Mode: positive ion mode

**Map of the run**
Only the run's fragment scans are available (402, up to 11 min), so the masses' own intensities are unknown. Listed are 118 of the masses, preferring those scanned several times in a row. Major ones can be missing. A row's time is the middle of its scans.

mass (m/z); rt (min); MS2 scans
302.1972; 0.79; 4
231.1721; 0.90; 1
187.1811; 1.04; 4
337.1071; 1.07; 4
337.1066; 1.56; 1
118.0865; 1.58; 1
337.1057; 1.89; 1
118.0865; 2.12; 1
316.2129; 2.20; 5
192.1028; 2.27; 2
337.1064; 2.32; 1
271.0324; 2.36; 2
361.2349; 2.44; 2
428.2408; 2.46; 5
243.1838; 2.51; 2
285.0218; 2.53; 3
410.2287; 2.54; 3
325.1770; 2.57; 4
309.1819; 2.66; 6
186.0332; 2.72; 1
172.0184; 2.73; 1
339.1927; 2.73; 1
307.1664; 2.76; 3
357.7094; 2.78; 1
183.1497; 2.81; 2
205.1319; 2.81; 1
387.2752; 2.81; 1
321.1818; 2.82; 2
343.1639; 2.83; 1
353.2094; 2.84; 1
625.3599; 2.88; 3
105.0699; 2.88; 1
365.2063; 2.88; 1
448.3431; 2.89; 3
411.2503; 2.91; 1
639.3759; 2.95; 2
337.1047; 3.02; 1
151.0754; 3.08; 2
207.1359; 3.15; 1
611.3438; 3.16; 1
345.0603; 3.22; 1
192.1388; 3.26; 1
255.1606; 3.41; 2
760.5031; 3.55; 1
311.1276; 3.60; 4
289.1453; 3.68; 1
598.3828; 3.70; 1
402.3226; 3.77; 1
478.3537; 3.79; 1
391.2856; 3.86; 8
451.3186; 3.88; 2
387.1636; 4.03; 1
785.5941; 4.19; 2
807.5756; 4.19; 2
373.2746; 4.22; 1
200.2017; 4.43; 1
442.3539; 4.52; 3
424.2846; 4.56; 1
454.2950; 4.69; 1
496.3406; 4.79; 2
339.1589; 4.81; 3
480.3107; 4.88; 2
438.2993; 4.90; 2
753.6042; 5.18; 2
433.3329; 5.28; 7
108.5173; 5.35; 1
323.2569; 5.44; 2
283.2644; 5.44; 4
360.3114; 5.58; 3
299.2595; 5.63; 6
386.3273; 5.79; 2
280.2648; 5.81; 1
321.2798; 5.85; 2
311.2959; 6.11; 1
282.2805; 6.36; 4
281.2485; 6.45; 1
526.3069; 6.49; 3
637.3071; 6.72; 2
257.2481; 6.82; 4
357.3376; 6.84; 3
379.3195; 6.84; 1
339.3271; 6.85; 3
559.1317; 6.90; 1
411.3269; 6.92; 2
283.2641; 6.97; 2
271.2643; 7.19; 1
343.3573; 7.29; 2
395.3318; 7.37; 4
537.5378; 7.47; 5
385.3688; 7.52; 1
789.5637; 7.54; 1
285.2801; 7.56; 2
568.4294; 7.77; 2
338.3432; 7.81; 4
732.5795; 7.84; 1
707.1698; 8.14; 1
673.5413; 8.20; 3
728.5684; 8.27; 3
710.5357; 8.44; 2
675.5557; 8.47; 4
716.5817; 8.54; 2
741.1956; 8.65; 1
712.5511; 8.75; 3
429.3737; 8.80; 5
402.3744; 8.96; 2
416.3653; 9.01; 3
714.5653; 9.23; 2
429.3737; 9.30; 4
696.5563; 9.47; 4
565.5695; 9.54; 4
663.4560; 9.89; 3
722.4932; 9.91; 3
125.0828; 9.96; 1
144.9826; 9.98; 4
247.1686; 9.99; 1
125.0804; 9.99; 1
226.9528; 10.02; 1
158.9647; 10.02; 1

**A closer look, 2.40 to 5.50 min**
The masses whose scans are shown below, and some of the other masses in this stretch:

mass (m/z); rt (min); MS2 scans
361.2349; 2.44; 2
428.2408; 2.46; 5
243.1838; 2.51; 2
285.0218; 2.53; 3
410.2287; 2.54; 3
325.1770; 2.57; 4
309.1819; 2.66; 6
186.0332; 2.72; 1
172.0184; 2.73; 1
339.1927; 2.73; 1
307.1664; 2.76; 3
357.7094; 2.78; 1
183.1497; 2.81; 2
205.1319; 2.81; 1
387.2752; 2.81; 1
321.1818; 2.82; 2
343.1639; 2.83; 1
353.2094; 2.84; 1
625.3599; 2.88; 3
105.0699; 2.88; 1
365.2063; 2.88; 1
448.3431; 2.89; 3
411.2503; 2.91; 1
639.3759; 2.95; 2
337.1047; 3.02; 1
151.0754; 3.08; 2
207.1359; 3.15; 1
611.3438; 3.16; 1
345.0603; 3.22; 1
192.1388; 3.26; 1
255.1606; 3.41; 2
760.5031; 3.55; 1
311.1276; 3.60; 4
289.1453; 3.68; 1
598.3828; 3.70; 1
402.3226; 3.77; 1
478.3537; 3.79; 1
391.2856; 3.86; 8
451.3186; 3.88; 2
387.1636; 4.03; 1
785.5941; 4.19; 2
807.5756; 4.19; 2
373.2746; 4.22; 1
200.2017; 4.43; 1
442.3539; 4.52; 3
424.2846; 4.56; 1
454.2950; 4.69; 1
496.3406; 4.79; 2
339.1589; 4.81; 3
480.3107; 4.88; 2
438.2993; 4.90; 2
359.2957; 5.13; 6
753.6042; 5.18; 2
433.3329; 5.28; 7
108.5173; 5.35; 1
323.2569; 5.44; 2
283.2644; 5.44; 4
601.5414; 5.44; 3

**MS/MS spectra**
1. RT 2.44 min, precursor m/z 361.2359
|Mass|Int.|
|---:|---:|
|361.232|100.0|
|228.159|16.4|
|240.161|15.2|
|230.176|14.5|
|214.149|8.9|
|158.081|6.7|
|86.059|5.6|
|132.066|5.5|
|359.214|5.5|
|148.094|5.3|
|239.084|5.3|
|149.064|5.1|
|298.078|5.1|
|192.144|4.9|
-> Low-mass fragments fit 132.066 C5H10NO3+.

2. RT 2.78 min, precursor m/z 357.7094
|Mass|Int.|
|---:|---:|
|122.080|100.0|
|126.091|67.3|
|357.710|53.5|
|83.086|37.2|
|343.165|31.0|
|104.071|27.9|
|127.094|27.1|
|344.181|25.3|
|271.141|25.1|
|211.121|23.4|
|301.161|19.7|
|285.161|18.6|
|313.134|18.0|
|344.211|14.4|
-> Low-mass fragments fit 122.080 C4H12NO3+, 104.071 C4H10NO2+, 83.086 C6H11+.

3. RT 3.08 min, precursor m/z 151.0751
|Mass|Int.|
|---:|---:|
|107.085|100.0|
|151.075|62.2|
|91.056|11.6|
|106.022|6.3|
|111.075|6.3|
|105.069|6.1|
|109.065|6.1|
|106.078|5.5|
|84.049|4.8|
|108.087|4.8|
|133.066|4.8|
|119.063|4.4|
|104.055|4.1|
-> Likely formula C9H10O2 ([M+H]+, ion C9H11O2+). This scan alone may not settle the call.
Candidates for C9H10O2 [M+H]+, with the chance of each:
  3,4-Dimethylbenzoic acid, Cc1ccc(C(=O)O)cc1C: 0.09
  3,5-dimethylbenzoic acid, Cc1cc(C)cc(C(=O)O)c1: 0.05
  other: 0.86
Peak formulas, by exact mass:
  105.069: C8H9+ (CH2O2 lost)
  107.085: C8H11+ (CO2 lost)
  109.065: C7H9O+ (C2H2O lost)
  151.075: C9H11O2+ precursor

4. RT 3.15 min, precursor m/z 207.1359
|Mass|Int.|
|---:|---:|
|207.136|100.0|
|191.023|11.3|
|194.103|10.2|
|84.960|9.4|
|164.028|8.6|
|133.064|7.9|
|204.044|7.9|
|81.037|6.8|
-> The ion is C11H20NaO2+. This ion alone may not settle the call.

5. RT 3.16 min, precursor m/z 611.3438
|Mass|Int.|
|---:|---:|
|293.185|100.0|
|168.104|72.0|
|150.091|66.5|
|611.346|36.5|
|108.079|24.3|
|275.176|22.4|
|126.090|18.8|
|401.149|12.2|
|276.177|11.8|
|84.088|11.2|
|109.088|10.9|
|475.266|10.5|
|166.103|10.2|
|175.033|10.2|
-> Likely formula C33H46N4O7 ([M+H]+, ion C33H47N4O7+). Class: Tetrapyrroles and derivatives. This scan alone may not settle the call.
Peak formulas, by exact mass:
  150.091: C9H12NO+
  275.176: C16H23N2O2+
  293.185: C16H25N2O3+
  401.149: C21H23NO7+•
  475.266: C27H39O7+ (C6H8N4 lost)
  611.346: C33H47N4O7+ precursor

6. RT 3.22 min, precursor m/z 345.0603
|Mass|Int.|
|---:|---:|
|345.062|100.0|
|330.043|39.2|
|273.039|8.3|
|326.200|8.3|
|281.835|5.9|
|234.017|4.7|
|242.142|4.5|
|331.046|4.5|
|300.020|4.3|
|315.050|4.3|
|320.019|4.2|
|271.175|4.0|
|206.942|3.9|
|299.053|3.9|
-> Tentative composition C17H13O8+.

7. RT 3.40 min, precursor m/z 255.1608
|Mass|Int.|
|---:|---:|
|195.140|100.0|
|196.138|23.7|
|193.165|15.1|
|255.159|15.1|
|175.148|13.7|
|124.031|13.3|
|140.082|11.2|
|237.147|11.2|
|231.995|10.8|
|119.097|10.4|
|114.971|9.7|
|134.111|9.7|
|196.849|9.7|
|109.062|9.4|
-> Tentative composition C14H23O4+. This scan alone may not settle the call. Some main peaks are unassigned, so the spectrum may be mixed.

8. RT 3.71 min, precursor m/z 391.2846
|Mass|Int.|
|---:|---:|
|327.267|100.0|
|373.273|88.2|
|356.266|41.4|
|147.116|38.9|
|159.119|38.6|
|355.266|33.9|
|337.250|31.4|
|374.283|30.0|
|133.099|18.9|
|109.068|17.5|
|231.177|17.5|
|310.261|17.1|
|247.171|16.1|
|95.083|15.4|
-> The ion is C24H39O4+.

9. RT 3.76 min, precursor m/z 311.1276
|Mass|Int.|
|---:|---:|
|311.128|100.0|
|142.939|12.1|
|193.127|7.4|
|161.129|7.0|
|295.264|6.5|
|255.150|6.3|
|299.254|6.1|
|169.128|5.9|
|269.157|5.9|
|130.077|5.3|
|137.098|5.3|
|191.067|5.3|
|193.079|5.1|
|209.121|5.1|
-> Tentative composition C19H19O4+. The call may need more than this one scan.

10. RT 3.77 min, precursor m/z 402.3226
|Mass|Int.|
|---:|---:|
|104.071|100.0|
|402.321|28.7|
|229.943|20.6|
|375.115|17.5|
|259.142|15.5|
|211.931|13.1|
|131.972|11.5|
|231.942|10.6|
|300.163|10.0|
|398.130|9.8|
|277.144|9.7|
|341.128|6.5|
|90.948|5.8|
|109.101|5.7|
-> Tentative composition C22H44NO5+.
Peak formulas, by exact mass:
  104.071: C4H10NO2+
  109.101: C8H13+
  402.321: C22H44NO5+ precursor

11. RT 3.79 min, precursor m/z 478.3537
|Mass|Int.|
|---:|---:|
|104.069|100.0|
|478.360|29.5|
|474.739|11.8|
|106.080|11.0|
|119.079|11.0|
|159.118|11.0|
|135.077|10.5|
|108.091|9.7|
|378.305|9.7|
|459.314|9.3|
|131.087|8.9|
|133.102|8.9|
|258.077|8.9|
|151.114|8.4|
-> Likely formula C28H47NO5 ([M+H]+, ion C28H48NO5+). Class: Steroids and steroid derivatives.
Candidates for C28H47NO5 [M+H]+, with the chance of each:
  CC(CC(=O)O)NC(=O)CCC(C)C1CCC2C3C(O)CC4CC(O)CCC4(C)C3CCC12C: 0.07
  CCOC(=O)CNC(=O)CCC(C)C1CCC2C3C(O)CC4CC(O)CCC4(C)C3CCC12C: 0.07
  CC(CNC(=O)CCC(C)C1CCC2C3C(O)CC4CC(O)CCC4(C)C3CCC12C)C(=O)O: 0.06
  CCOC(=O)CNC(=O)CCC(C)C1CCC2C3CCC4CC(O)CCC4(C)C3CC(O)C12C: 0.05
  COC(=O)CCNC(=O)CCC(C)C1CCC2C3C(O)CC4CC(O)CCC4(C)C3CCC12C: 0.04
  other: 0.71
Peak formulas, by exact mass:
  104.069: C4H10NO2+
  133.102: C10H13+
  159.118: C12H15+

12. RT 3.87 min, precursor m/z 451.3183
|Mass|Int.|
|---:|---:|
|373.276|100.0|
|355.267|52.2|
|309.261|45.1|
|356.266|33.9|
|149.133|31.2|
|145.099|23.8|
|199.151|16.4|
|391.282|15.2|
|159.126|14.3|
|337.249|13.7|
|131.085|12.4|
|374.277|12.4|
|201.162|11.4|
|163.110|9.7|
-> Low-mass fragments fit 149.133 C11H17+, 131.085 C10H11+.

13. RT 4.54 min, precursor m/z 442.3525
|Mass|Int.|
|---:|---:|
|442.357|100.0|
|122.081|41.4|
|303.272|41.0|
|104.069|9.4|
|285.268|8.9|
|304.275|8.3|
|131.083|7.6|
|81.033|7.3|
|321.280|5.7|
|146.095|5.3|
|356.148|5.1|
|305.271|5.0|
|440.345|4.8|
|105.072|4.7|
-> Low-mass fragments fit 122.081 C4H12NO3+.

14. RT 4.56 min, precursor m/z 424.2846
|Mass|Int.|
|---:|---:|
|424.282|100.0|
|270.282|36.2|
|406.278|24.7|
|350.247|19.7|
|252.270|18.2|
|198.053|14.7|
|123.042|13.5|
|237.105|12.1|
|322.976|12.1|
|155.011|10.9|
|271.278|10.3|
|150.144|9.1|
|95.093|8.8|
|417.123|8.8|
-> Tentative composition C20H43NO6P+. This scan alone may not settle the call.

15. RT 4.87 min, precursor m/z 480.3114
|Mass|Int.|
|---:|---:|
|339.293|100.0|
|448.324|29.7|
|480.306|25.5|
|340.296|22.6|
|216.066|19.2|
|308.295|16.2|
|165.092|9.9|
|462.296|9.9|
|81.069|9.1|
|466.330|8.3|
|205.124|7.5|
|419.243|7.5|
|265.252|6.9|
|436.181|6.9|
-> Tentative composition C23H47NO7P+.

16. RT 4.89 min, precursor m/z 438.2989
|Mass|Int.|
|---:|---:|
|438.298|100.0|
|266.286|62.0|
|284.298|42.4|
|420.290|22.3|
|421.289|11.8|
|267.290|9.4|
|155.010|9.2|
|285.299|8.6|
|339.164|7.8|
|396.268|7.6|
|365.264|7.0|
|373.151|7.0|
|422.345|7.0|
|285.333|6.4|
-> The ion is C21H45NO6P+.

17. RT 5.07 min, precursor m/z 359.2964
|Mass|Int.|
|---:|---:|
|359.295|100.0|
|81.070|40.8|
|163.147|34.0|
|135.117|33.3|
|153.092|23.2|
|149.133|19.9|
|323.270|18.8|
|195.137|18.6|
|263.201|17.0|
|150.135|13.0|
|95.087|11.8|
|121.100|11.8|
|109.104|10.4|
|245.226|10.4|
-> Tentative composition C24H39O2+. This scan alone may not settle the call.

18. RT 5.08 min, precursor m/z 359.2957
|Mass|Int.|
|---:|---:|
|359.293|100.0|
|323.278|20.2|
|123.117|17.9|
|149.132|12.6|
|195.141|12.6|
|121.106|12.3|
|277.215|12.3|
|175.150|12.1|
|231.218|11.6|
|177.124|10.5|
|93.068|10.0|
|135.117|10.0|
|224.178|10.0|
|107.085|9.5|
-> Tentative composition C24H39O2+.

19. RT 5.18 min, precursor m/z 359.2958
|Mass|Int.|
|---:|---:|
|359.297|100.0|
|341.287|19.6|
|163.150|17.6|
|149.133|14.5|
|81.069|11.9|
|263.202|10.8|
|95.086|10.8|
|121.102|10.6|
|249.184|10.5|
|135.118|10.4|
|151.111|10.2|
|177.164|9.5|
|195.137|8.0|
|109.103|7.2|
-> Low-mass fragments fit 149.133 C11H17+, 135.118 C10H15+, 95.086 C7H11+.

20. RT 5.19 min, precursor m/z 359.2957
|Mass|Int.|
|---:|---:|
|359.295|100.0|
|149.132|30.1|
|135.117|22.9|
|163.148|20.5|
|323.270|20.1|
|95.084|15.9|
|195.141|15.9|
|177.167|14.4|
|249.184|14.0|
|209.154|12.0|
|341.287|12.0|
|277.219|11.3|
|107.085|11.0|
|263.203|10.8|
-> Likely formula C24H38O2 ([M+H]+, ion C24H39O2+).

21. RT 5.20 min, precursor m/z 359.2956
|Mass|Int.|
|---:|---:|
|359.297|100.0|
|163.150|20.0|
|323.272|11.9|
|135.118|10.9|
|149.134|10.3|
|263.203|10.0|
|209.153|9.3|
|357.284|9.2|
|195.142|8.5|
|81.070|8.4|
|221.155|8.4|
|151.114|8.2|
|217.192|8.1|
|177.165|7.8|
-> Low-mass fragments fit 81.070 C6H9+.

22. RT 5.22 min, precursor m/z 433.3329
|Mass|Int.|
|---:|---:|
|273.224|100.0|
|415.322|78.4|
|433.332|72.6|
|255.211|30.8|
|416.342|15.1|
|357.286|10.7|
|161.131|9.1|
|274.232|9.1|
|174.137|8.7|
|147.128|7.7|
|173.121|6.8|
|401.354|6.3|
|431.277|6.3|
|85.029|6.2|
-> Likely formula C27H44O4 ([M+H]+, ion C27H45O4+).

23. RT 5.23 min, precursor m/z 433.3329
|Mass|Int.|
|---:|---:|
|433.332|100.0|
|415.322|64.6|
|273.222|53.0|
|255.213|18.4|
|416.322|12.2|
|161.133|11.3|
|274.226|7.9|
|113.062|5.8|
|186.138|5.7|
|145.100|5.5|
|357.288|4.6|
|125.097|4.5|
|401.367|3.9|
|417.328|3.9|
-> Likely formula C27H44O4 ([M+H]+, ion C27H45O4+).
Candidates for C27H44O4 [M+H]+, with the chance of each:
  CC1COC(C2(O)OC3CC4C5CCC6CC(O)CCC6(C)C5CCC4(C)C3C2C)C1: 0.22
  CC1COC2(OC3CC4C5CCC6CC(O)CCC6(C)C5CCC4(C)C3C2C)C(O)C1: 0.05
  CC1COC2(OC3CC4C5CCC6CC(O)CCC6(C)C5CCC4(C)C3C2C)C1CO: 0.05
  Barbourgenin, CC1C2C(CC3C4CCC5CC(O)CCC5(C)C4CCC32C)OC12CCC(CO)CO2: 0.04
  other: 0.64
Peak formulas, by exact mass:
  125.097: C8H13O+
  145.100: C11H13+
  161.133: C12H17+
  273.222: C19H29O+ (C8H16O3 lost)
  415.322: C27H43O3+ (H2O lost)
  433.332: C27H45O4+ precursor

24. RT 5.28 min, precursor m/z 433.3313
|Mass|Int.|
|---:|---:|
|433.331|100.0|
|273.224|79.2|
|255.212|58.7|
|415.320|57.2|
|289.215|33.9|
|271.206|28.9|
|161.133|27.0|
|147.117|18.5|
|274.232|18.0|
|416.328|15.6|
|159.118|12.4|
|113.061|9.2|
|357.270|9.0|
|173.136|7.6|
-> The ion is C27H45O4+.
Candidates for C27H44O4 [M+H]+, with the chance of each:
  CC1COC(C2(O)OC3CC4C5CCC6CC(O)CCC6(C)C5CCC4(C)C3C2C)C1: 0.14
  CC1COC2(OC3CC4C5CCC6CC(O)CCC6(C)C5CCC4(C)C3C2C)C1CO: 0.09
  CC1COC2(OC3CC4C5CCC6CC(O)CCC6(C)C5CCC4(C)C3C2C)C(O)C1: 0.07
  Barbourgenin, CC1C2C(CC3C4CCC5CC(O)CCC5(C)C4CCC32C)OC12CCC(CO)CO2: 0.05
  CC1C2C(CC3C4CCC5CC(O)CCC5(C)C4C(O)CC32C)OC12CCC(C)(C)O2: 0.03
  other: 0.62
Peak formulas, by exact mass:
  147.117: C11H15+
  159.118: C12H15+
  161.133: C12H17+
  255.212: C19H27+ (C8H18O4 lost)
  271.206: C19H27O+ (C8H18O3 lost)
  289.215: C19H29O2+ (C8H16O2 lost)
  415.320: C27H43O3+ (H2O lost)
  416.328: C27H44O3+•
  433.331: C27H45O4+ precursor

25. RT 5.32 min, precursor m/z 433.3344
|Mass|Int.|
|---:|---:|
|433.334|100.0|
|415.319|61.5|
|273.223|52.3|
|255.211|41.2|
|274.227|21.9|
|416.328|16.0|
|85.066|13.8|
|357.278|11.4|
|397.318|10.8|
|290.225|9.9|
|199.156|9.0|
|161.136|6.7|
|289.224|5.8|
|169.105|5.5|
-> Likely formula C27H44O4 ([M+H]+, ion C27H45O4+). This scan alone may not settle the call.
Candidates for C27H44O4 [M+H]+, with the chance of each:
  CC1COC(C2(O)OC3CC4C5CCC6CC(O)CCC6(C)C5CCC4(C)C3C2C)C1: 0.08
  Barbourgenin, CC1C2C(CC3C4CCC5CC(O)CCC5(C)C4CCC32C)OC12CCC(CO)CO2: 0.04
  CC1COC2(OC3CC4C5CCC6CC(O)CCC6(C)C5CCC4(C)C3C2C)C(O)C1: 0.03
  other: 0.85
Peak formulas, by exact mass:
  255.211: C19H27+ (C8H18O4 lost)
  273.223: C19H29O+ (C8H16O3 lost)
  290.225: C19H30O2+•
  357.278: C24H37O2+ (C3H8O2 lost)
  415.319: C27H43O3+ (H2O lost)
  416.328: C27H44O3+•
  433.334: C27H45O4+ precursor

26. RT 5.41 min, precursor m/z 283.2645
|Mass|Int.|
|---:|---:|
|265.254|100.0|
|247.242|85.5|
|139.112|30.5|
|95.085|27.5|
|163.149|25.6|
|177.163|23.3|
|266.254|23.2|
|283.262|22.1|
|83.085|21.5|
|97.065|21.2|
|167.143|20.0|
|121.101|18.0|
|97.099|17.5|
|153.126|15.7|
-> Likely formula C18H34O2 ([M+H]+, ion C18H35O2+). Class: Fatty Acyls.
Peak formulas, by exact mass:
  83.085: C6H11+
  95.085: C7H11+ (C11H24O2 lost)
  97.065: C6H9O+ (C12H26O lost)
  121.101: C9H13+
  139.112: C9H15O+ (C9H20O lost)
  167.143: C11H19O+ (C7H16O lost)
  247.242: C18H31+ (2 H2O lost)
  283.262: C18H35O2+ precursor

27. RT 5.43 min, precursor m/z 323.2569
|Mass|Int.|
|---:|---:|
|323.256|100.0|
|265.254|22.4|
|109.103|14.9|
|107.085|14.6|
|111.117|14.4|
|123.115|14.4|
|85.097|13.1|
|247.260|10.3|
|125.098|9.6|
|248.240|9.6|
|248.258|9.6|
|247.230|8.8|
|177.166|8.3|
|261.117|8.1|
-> The ion is C20H35O3+. This scan alone may not settle the call.

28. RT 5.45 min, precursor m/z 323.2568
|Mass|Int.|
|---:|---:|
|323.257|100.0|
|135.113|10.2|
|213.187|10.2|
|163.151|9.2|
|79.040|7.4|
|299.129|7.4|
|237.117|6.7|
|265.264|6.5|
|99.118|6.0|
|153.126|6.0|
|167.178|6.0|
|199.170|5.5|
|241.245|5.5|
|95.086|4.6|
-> Tentative composition C20H35O3+. This scan alone may not settle the call.

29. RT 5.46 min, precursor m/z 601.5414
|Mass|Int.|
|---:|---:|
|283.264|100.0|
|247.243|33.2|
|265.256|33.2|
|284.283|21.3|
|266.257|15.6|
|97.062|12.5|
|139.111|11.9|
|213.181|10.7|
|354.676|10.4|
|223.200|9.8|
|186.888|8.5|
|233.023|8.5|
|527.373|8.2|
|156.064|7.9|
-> Tentative composition C36H73O6+.
Peak formulas, by exact mass:
  139.111: C9H15O+
  247.243: C18H31+
  283.264: C18H35O2+

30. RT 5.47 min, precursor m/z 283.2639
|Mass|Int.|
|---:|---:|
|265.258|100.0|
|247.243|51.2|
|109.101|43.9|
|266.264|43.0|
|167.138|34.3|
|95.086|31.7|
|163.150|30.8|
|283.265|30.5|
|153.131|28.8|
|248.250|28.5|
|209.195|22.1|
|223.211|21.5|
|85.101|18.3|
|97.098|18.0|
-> The ion is C18H35O2+. Some main peaks are unassigned, so the spectrum may be mixed.

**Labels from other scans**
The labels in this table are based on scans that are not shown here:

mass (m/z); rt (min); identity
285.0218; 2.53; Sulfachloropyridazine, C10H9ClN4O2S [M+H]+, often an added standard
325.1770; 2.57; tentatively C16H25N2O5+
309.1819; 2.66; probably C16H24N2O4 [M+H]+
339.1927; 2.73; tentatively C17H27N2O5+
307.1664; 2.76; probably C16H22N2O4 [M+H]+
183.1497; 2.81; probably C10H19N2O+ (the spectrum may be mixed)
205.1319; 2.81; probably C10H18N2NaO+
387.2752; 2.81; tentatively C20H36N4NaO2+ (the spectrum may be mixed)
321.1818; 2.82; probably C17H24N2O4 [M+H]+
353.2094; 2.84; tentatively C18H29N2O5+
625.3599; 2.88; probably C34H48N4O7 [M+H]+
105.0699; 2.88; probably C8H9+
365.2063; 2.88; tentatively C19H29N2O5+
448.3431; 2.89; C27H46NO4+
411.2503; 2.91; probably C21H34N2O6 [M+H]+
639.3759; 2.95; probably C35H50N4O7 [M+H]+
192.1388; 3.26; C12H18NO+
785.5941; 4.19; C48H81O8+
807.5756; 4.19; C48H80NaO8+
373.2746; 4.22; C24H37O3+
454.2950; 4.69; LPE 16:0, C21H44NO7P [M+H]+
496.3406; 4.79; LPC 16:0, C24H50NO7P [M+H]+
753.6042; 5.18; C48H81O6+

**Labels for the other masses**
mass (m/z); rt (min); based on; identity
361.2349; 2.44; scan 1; no label
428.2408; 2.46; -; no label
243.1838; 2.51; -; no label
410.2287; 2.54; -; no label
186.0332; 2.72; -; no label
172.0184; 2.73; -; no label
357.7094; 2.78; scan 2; no label
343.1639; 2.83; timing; probably [M+Na]+ of the molecule that gives 321.1818 (C17H24N2O4)
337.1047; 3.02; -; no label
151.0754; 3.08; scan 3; probably C9H10O2 [M+H]+
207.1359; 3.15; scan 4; probably C11H20NaO2+
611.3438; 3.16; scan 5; probably C33H46N4O7 [M+H]+
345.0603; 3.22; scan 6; tentatively C17H13O8+
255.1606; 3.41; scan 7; tentatively C14H23O4+ (the spectrum may be mixed)
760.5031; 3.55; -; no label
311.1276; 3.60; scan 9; tentatively C19H19O4+
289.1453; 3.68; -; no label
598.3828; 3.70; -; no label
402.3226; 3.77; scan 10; tentatively C22H44NO5+
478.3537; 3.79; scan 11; probably C28H47NO5 [M+H]+
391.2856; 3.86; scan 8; probably C24H39O4+
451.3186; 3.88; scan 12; no label
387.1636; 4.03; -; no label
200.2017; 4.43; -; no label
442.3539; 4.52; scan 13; no label
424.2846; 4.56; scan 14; tentatively C20H43NO6P+
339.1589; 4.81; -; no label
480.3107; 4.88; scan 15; tentatively C23H47NO7P+
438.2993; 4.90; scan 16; probably C21H45NO6P+
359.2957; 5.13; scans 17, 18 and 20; probably C24H38O2 [M+H]+
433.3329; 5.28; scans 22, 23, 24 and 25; probably C27H44O4 [M+H]+
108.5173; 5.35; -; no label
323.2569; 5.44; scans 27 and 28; probably C20H35O3+
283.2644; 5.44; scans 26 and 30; probably C18H34O2 [M+H]+
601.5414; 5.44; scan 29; tentatively C36H73O6+

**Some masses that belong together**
- At 2.82 min, 2 masses probably come from one molecule, C17H24N2O4: 321.1818 [M+H]+ and 343.1639 [M+Na]+.